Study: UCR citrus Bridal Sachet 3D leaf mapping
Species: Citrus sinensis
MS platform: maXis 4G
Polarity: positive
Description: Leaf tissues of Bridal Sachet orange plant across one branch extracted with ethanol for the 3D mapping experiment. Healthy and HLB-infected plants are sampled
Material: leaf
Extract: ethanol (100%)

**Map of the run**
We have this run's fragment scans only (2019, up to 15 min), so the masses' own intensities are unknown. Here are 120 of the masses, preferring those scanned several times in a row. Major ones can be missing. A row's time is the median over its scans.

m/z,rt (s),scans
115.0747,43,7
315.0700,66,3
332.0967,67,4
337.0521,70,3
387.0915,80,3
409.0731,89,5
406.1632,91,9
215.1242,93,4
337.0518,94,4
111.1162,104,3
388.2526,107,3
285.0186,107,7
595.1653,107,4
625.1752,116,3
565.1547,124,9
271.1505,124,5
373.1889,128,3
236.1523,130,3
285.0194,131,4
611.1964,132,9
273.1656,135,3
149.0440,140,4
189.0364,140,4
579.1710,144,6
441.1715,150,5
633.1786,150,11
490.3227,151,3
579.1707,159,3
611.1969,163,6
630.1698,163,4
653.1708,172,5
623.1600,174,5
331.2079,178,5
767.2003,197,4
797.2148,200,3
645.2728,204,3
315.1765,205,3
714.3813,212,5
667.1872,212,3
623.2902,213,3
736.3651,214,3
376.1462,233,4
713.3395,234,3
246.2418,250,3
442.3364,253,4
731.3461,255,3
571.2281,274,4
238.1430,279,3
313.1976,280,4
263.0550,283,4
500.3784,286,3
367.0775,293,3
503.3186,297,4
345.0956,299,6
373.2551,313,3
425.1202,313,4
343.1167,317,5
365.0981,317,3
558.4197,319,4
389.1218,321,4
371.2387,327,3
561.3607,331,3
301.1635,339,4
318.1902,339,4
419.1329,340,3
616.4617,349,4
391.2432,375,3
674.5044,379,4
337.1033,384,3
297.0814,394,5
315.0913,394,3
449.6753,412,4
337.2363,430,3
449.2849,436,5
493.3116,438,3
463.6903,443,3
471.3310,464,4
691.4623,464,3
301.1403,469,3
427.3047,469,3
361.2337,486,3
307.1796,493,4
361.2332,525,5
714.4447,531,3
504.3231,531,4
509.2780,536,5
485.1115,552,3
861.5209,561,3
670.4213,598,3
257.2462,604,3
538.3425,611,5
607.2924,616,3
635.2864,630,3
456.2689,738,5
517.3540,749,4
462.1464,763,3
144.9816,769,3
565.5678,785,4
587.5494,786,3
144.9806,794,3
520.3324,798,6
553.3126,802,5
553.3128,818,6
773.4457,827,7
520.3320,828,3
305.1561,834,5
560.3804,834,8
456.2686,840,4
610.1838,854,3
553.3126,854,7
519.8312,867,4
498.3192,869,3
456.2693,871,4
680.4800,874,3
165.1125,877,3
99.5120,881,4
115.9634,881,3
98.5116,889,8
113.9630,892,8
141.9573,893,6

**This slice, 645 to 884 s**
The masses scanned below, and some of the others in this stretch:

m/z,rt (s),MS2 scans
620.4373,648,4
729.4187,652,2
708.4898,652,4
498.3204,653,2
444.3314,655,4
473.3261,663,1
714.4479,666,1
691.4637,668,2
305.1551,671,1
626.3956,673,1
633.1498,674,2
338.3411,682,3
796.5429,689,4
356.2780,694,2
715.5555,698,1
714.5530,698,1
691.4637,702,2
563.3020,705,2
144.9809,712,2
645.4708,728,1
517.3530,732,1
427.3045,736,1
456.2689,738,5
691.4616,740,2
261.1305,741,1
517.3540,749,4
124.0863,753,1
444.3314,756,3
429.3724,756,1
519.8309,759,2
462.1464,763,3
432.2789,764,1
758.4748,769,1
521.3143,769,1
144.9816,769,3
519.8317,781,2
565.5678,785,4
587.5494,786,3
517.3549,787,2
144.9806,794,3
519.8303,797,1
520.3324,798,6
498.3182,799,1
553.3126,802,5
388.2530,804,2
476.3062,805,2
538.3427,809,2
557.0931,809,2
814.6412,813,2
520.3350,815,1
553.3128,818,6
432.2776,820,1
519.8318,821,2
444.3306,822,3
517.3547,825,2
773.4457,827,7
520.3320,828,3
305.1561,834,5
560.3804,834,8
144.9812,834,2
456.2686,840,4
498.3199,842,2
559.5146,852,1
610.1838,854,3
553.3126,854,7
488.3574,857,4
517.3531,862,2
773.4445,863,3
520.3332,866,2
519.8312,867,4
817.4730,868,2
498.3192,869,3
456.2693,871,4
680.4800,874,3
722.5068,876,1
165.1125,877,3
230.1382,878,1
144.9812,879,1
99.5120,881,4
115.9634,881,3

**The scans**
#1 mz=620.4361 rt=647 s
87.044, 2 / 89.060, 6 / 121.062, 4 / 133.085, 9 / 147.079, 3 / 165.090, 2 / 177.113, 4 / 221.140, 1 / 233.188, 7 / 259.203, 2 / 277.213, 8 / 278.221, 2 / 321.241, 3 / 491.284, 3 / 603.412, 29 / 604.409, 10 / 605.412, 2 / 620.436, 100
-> Composition C32H62NO10+; not identified further. Class: Benzene and substituted derivatives.
Assigned peaks: 620.436 = C32H62NO10+ precursor; 604.409 = C31H58NO10+ loss of CH4; 603.412 = C32H59O10+ loss of NH3; 491.284 = C24H43O10+; 321.241 = C20H33O3+; 277.213 = C18H29O2+; 259.203 = C18H27O+; 233.188 = C16H25O+; 165.090 = C10H13O2+; 147.079 = C10H11O+; 133.085 = C6H13O3+; 89.060 = C4H9O2+; 87.044 = C4H7O2+

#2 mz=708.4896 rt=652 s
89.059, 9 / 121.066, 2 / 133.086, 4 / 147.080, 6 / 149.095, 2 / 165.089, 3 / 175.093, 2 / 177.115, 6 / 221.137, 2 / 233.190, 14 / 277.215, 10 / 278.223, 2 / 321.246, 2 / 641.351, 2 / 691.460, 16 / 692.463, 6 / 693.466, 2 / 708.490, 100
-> Composition C36H70NO12+; not identified further.
Assigned peaks: 708.490 = C36H70NO12+ precursor; 691.460 = C36H67O12+ loss of NH3; 277.215 = C18H29O2+; 233.190 = C16H25O+; 221.137 = C10H21O5+; 149.095 = C10H13O+; 147.080 = C10H11O+; 133.086 = C6H13O3+; 121.066 = C8H9O+; 89.059 = C4H9O2+

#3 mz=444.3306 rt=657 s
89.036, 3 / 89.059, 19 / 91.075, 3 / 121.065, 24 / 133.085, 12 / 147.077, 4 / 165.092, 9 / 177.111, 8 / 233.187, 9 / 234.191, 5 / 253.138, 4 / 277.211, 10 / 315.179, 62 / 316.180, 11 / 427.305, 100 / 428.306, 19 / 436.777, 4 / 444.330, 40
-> Likely CC(C)(C)CC(C)(C)c1ccc(OCCOCCOCCOCCOCCO)cc1 (C24H42O6, [M+NH4]+). Class: Benzene and substituted derivatives.
Assigned peaks: 444.330 = C24H46NO6+ precursor; 427.305 = C24H43O6+ loss of NH3; 315.179 = C16H27O6+ (piece *c1ccc(OCCOCCOCCOCCOCCO)cc1); 121.065 = C8H9O+
Ranked candidates for C24H42O6 [M+NH4]+: CC(C)(C)CC(C)(C)c1ccc(OCCOCCOCCOCCOCCO)cc1: 0.73; CCCCCC(C)(C)c1ccc(OCCOCCOCCOCCOCCO)cc1: 0.05; something else: 0.22

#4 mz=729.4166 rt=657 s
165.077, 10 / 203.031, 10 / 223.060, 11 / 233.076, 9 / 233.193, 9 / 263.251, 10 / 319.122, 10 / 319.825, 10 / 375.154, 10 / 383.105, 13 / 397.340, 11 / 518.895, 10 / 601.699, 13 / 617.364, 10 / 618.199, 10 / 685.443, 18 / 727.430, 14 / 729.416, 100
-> Ion formula probably C36H66KO12+. This ion alone may not settle the call.

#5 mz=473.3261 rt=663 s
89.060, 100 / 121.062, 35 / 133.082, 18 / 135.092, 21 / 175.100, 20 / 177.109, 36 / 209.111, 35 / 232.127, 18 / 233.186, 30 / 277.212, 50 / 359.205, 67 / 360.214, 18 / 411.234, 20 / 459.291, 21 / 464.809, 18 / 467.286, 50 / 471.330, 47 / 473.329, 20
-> Ion formula probably C26H47O7+. The selected precursor is its M+2 isotope peak.

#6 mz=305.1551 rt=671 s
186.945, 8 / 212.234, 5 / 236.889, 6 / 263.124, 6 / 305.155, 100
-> Ion formula probably C16H22ClN4+. This scan alone may not settle the call.

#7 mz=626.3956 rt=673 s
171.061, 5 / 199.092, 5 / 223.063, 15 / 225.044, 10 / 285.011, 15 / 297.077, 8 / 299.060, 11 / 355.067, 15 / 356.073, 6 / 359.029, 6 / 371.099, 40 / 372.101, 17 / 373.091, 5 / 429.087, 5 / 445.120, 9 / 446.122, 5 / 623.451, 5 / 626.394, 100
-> Likely siloxane background ion.

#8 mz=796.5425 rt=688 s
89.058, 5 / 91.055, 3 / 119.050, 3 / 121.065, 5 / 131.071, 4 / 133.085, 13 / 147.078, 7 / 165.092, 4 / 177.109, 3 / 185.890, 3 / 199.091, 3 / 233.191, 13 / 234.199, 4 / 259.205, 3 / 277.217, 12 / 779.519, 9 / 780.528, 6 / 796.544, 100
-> Composition C40H78NO14+; not identified further.
Assigned peaks: 796.544 = C40H78NO14+ precursor; 779.519 = C40H75O14+ loss of NH3; 277.217 = C18H29O2+; 259.205 = C18H27O+; 233.191 = C16H25O+; 133.085 = C6H13O3+; 121.065 = C8H9O+; 119.050 = C8H7O+; 91.055 = C7H7+; 89.058 = C4H9O2+

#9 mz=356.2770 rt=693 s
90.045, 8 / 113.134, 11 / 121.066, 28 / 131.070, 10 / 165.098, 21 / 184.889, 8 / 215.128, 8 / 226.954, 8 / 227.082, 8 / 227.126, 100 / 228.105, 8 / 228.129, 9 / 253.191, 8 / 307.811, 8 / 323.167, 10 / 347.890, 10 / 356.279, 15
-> Composition C20H38NO4+; not identified further. Class: Benzene and substituted derivatives. This scan alone may not settle the call.
Assigned peaks: 356.279 = C20H38NO4+ precursor; 227.126 = C12H19O4+; 215.128 = C11H19O4+; 131.070 = C6H11O3+

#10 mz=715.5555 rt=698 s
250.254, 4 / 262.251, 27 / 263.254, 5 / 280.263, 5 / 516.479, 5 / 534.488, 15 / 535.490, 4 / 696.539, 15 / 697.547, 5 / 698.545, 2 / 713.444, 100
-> Composition C40H76NO9+; not identified further. The selected precursor is its M+1 isotope peak.

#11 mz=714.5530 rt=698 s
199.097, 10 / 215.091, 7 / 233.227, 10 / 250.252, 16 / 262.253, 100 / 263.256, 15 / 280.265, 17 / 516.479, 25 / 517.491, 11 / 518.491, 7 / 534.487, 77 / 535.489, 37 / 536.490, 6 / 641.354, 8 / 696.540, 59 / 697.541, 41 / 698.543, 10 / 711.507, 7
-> A weak lead: HexCer 34:2;O3, C40H75NO9, [M+H]+.
Assigned peaks: 696.540 = C40H74NO8+ loss of H2O; 534.487 = C34H64NO3+; 518.491 = C34H64NO2+; 517.491 = C35H65O2+; 516.479 = C34H62NO2+; 280.265 = C18H34NO+; 262.253 = C18H32N+; 250.252 = C17H32N+; 233.227 = C17H29+; 215.091 = C10H15O5+; 199.097 = C10H15O4+

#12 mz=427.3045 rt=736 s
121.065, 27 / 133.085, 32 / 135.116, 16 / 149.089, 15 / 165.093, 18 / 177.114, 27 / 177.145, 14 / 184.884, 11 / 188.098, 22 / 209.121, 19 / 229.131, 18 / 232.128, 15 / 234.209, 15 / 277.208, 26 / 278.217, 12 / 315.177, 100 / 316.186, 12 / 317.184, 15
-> Composition C24H43O6+; not identified further. This ion alone may not settle the call.

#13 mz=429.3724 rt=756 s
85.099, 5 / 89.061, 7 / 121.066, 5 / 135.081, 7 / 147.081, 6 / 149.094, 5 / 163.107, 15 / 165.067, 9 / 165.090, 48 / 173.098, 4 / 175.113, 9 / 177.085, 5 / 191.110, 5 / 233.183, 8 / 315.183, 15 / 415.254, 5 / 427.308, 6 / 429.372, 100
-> Ion formula probably C29H49O2+.

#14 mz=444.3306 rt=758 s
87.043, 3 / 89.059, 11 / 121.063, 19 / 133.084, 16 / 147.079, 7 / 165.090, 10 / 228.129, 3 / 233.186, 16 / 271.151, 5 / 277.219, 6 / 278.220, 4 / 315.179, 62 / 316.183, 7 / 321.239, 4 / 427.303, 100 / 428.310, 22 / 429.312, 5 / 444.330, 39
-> Likely CC(C)(C)CC(C)(C)c1ccc(OCCOCCOCCOCCOCCO)cc1 (C24H42O6, [M+NH4]+). Class: Benzene and substituted derivatives.
Assigned peaks: 444.330 = C24H46NO6+ precursor; 427.303 = C24H43O6+ loss of NH3; 315.179 = C16H27O6+ (piece *c1ccc(OCCOCCOCCOCCOCCO)cc1); 271.151 = C14H23O5+; 165.090 = C10H13O2+; 147.079 = C10H11O+; 121.063 = C8H9O+
Ranked candidates for C24H42O6 [M+NH4]+: CC(C)(C)CC(C)(C)c1ccc(OCCOCCOCCOCCOCCO)cc1: 0.74; CCCCCC(C)(C)c1ccc(OCCOCCOCCOCCOCCO)cc1: 0.05; something else: 0.21

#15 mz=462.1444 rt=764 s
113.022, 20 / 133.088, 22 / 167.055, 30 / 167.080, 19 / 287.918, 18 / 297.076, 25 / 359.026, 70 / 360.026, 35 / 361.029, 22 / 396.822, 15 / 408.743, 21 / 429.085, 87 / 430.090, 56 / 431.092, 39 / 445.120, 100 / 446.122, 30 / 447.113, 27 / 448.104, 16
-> Likely siloxane background ion. This scan alone may not settle the call.

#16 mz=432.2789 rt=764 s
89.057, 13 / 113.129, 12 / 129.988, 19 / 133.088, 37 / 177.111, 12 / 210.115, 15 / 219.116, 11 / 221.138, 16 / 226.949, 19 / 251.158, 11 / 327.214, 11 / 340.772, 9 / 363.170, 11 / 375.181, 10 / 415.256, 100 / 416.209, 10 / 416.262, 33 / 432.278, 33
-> Composition C18H42NO10+; not identified further. This scan alone may not settle the call.

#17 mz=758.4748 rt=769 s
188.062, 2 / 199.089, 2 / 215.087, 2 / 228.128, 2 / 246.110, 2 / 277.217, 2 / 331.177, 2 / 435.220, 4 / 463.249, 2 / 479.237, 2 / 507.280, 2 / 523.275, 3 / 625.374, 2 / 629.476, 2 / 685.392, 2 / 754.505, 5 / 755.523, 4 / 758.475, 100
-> Ion formula probably C32H72NO18+. This ion alone may not settle the call.

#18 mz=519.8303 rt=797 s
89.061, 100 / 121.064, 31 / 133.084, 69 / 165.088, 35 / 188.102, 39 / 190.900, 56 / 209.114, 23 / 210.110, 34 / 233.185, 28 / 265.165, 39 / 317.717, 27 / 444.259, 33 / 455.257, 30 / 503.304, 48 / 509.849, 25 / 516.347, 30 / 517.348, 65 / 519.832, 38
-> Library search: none. No formula scored well. Small ions: 89.061 C4H9O2+. Commonly read as 89.061 (polyethylene glycol unit), though other structures fit.

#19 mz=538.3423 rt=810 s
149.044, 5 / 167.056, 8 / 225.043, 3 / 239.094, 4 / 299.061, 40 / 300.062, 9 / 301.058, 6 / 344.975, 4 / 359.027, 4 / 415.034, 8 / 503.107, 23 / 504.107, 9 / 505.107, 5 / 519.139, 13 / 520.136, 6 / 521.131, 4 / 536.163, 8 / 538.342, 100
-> Likely siloxane background ion.

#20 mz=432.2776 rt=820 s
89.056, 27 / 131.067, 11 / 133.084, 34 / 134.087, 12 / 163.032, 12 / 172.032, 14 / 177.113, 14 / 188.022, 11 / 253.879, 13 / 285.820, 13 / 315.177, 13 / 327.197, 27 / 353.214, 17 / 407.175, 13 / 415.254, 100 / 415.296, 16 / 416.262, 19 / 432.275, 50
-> Composition C18H42NO10+; not identified further. This scan alone may not settle the call.

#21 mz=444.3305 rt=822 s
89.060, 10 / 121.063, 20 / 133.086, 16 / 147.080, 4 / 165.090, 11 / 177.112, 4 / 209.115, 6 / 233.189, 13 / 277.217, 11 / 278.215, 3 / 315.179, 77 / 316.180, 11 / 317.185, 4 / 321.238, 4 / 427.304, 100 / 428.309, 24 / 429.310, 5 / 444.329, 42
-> Likely CC(C)(C)CC(C)(C)c1ccc(OCCOCCOCCOCCOCCO)cc1 (C24H42O6, [M+NH4]+). Class: Benzene and substituted derivatives.
Assigned peaks: 444.329 = C24H46NO6+ precursor; 427.304 = C24H43O6+ loss of NH3; 315.179 = C16H27O6+ (piece *c1ccc(OCCOCCOCCOCCOCCO)cc1); 233.189 = C16H25O+ (piece *CCOc1ccc(C(C)(C)CC(C)(C)C)cc1); 209.115 = C12H17O3+; 165.090 = C10H13O2+; 147.080 = C10H11O+; 121.063 = C8H9O+
Ranked candidates for C24H42O6 [M+NH4]+: CC(C)(C)CC(C)(C)c1ccc(OCCOCCOCCOCCOCCO)cc1: 0.75; CCCCCC(C)(C)c1ccc(OCCOCCOCCOCCOCCO)cc1: 0.05; something else: 0.20

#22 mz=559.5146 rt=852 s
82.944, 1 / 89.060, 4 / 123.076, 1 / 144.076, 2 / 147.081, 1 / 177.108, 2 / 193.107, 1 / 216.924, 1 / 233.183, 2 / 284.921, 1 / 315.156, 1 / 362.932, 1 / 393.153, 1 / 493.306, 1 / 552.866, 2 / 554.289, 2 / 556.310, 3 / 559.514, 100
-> Ion formula probably C34H68N2NaO2+. This ion alone may not settle the call.

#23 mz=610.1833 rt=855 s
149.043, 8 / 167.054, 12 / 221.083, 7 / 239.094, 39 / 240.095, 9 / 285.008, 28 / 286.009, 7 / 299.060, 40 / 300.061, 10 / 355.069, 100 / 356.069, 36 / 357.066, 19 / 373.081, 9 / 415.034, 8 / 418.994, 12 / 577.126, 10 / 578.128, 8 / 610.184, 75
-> Likely siloxane background ion.

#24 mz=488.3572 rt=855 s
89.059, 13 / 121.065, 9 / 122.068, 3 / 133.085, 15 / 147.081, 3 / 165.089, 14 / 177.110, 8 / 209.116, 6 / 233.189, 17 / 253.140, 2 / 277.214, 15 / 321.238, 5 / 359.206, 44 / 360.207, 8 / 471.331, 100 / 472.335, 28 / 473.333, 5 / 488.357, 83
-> Likely CC(C)(C)CC(C)(C)c1ccc(OCCOCCOCCOCCOCCOCCO)cc1 (C26H46O7, [M+NH4]+). Class: Benzene and substituted derivatives.
Assigned peaks: 488.357 = C26H50NO7+ precursor; 471.331 = C26H47O7+ loss of NH3; 359.206 = C18H31O7+ (piece *c1ccc(OCCOCCOCCOCCOCCOCCO)cc1); 233.189 = C16H25O+ (piece *CCOc1ccc(C(C)(C)CC(C)(C)C)cc1); 209.116 = C12H17O3+; 165.089 = C10H13O2+; 121.065 = C8H9O+
Ranked candidates for C26H46O7 [M+NH4]+: CC(C)(C)CC(C)(C)c1ccc(OCCOCCOCCOCCOCCOCCO)cc1: 0.77; something else: 0.23

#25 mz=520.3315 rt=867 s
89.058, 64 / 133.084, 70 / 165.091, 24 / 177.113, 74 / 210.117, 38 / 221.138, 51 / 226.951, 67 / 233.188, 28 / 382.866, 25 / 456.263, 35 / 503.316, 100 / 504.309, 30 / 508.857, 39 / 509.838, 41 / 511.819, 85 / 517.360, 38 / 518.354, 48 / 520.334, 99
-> Ion formula probably C22H50NO12+. Much of the strong signal is not assigned to this ion.

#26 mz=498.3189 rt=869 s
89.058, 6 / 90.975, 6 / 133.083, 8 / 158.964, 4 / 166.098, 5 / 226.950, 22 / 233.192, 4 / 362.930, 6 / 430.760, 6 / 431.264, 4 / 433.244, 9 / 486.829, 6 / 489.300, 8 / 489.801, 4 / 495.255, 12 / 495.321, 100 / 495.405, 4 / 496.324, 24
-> Ion formula probably C23H49NO8P+. This spectrum alone may not be enough to confirm it. Much of the strong signal is not assigned to this ion.

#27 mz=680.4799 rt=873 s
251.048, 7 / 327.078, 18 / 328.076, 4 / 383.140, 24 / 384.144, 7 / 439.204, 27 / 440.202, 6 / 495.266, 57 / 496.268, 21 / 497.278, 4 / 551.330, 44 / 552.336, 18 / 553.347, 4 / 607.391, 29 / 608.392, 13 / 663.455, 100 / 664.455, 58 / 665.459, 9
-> Likely Tris(2,4-di-tert-butylphenyl)phosphate, CC(C)(C)c1ccc(OP(=O)(Oc2ccc(C(C)(C)C)cc2C(C)(C)C)Oc2ccc(C(C)(C)C)cc2C(C)(C)C)c(C(C)(C)C)c1 (C42H63O4P, [M+NH4]+). Class: Organic phosphoric acids and derivatives.
Assigned peaks: 663.455 = C42H64O4P+ loss of NH3; 607.391 = C38H56O4P+ loss of C4H11N; 551.330 = C34H48O4P+; 495.266 = C30H40O4P+; 439.204 = C26H32O4P+; 383.140 = C22H24O4P+
Ranked candidates for C42H63O4P [M+NH4]+: Tris(2,4-di-tert-butylphenyl)phosphate, CC(C)(C)c1ccc(OP(=O)(Oc2ccc(C(C)(C)C)cc2C(C)(C)C)Oc2ccc(C(C)(C)C)cc2C(C)(C)C)c(C(C)(C)C)c1: 0.77; something else: 0.23

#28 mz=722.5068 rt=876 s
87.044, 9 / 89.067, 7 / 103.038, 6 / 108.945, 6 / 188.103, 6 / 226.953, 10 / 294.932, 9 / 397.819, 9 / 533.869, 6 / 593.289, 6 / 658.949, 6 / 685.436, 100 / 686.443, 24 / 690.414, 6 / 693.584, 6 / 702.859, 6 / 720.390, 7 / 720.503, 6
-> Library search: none. No formula scored well. Small ions: 103.038 C4H7O3+, 87.044 C4H7O2+.

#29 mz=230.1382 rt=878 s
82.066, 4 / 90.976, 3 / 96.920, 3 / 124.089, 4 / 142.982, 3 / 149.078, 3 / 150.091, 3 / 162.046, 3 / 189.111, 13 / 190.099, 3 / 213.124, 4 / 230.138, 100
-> Composition C12H16N5+; not identified further. This scan alone may not settle the call.

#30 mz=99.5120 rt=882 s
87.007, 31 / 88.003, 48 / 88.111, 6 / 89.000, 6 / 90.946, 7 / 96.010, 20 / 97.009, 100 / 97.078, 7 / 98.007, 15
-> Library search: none. No formula scored well.

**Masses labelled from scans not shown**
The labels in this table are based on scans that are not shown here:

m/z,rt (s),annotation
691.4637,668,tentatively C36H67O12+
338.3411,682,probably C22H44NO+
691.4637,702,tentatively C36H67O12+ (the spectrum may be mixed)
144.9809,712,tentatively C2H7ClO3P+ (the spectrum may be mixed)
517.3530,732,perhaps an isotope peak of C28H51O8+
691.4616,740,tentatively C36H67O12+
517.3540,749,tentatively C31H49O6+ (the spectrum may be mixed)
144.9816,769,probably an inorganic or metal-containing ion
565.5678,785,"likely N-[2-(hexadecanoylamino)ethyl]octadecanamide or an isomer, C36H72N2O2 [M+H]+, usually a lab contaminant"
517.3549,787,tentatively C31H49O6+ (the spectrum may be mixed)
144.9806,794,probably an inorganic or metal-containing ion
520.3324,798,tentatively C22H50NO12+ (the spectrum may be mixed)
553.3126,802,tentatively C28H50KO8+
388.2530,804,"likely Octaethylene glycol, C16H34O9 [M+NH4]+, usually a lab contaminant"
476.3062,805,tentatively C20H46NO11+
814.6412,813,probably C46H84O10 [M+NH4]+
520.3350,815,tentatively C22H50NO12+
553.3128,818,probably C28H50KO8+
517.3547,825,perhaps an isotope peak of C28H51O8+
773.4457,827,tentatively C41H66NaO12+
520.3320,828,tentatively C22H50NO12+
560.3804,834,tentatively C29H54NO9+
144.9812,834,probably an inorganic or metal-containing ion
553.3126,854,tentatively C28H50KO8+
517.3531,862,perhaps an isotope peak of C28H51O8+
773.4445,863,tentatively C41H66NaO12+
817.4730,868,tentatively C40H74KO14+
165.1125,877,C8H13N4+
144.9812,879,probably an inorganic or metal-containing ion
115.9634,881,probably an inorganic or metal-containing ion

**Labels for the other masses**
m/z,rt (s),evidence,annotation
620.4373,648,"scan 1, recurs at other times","C32H62NO10+ (perhaps background, or a peak's tail)"
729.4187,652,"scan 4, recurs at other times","tentatively C36H66KO12+ (perhaps background, or a peak's tail)"
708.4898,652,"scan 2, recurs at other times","C36H70NO12+ (perhaps background, or a peak's tail)"
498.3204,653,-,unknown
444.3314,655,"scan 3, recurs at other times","likely CC(C)(C)CC(C)(C)c1ccc(OCCOCCOCCOCCOCCO)cc1, C24H42O6 [M+NH4]+, usually a lab contaminant (perhaps background, or a peak's tail)"
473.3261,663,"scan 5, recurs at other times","perhaps an isotope peak of C26H47O7+ (perhaps background, or a peak's tail)"
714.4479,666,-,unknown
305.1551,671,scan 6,tentatively C16H22ClN4+
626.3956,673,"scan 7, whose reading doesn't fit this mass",unknown
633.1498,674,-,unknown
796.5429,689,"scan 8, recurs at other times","C40H78NO14+ (perhaps background, or a peak's tail)"
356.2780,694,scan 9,probably C20H38NO4+
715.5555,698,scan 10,perhaps an isotope peak of C40H76NO9+
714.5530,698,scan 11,"tentatively HexCer 34:2;O3, C40H75NO9 [M+H]+"
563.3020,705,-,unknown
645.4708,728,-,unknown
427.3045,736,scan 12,probably C24H43O6+
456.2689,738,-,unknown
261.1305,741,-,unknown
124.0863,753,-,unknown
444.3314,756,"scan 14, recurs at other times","likely CC(C)(C)CC(C)(C)c1ccc(OCCOCCOCCOCCOCCO)cc1, C24H42O6 [M+NH4]+, usually a lab contaminant (perhaps background, or a peak's tail)"
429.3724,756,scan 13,tentatively C29H49O2+
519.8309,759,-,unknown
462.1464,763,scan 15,probably a siloxane background ion
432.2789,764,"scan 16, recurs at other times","probably C18H42NO10+ (perhaps background, or a peak's tail)"
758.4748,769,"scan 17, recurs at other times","tentatively C32H72NO18+ (perhaps background, or a peak's tail)"
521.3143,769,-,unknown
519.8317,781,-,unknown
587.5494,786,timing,"probably [M+Na]+ of the molecule that gives 565.5678 (likely N-[2-(hexadecanoylamino)ethyl]octadecanamide or an isomer), usually a lab contaminant"
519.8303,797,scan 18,unknown
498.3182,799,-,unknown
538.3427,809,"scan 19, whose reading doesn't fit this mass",unknown
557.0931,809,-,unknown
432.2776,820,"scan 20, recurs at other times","probably C18H42NO10+ (perhaps background, or a peak's tail)"
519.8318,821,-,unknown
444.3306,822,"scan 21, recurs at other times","likely CC(C)(C)CC(C)(C)c1ccc(OCCOCCOCCOCCOCCO)cc1, C24H42O6 [M+NH4]+, usually a lab contaminant (perhaps background, or a peak's tail)"
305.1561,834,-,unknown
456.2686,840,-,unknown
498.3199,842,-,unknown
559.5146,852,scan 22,tentatively C34H68N2NaO2+
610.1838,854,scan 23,probably a siloxane background ion
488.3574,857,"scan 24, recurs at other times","likely CC(C)(C)CC(C)(C)c1ccc(OCCOCCOCCOCCOCCOCCO)cc1, C26H46O7 [M+NH4]+, usually a lab contaminant (perhaps background, or a peak's tail)"
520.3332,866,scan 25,tentatively C22H50NO12+ (the spectrum may be mixed)
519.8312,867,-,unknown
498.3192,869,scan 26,tentatively C23H49NO8P+ (the spectrum may be mixed)
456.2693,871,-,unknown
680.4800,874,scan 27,"likely Tris(2,4-di-tert-butylphenyl)phosphate, C42H63O4P [M+NH4]+, usually a lab contaminant"
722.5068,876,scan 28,unknown
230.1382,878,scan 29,probably C12H16N5+
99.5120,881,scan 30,unknown

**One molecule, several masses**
- At 785 s, 2 masses probably come from one molecule, likely N-[2-(hexadecanoylamino)ethyl]octadecanamide or an isomer (C36H72N2O2), usually a lab contaminant: 565.5678 [M+H]+ and 587.5494 [M+Na]+.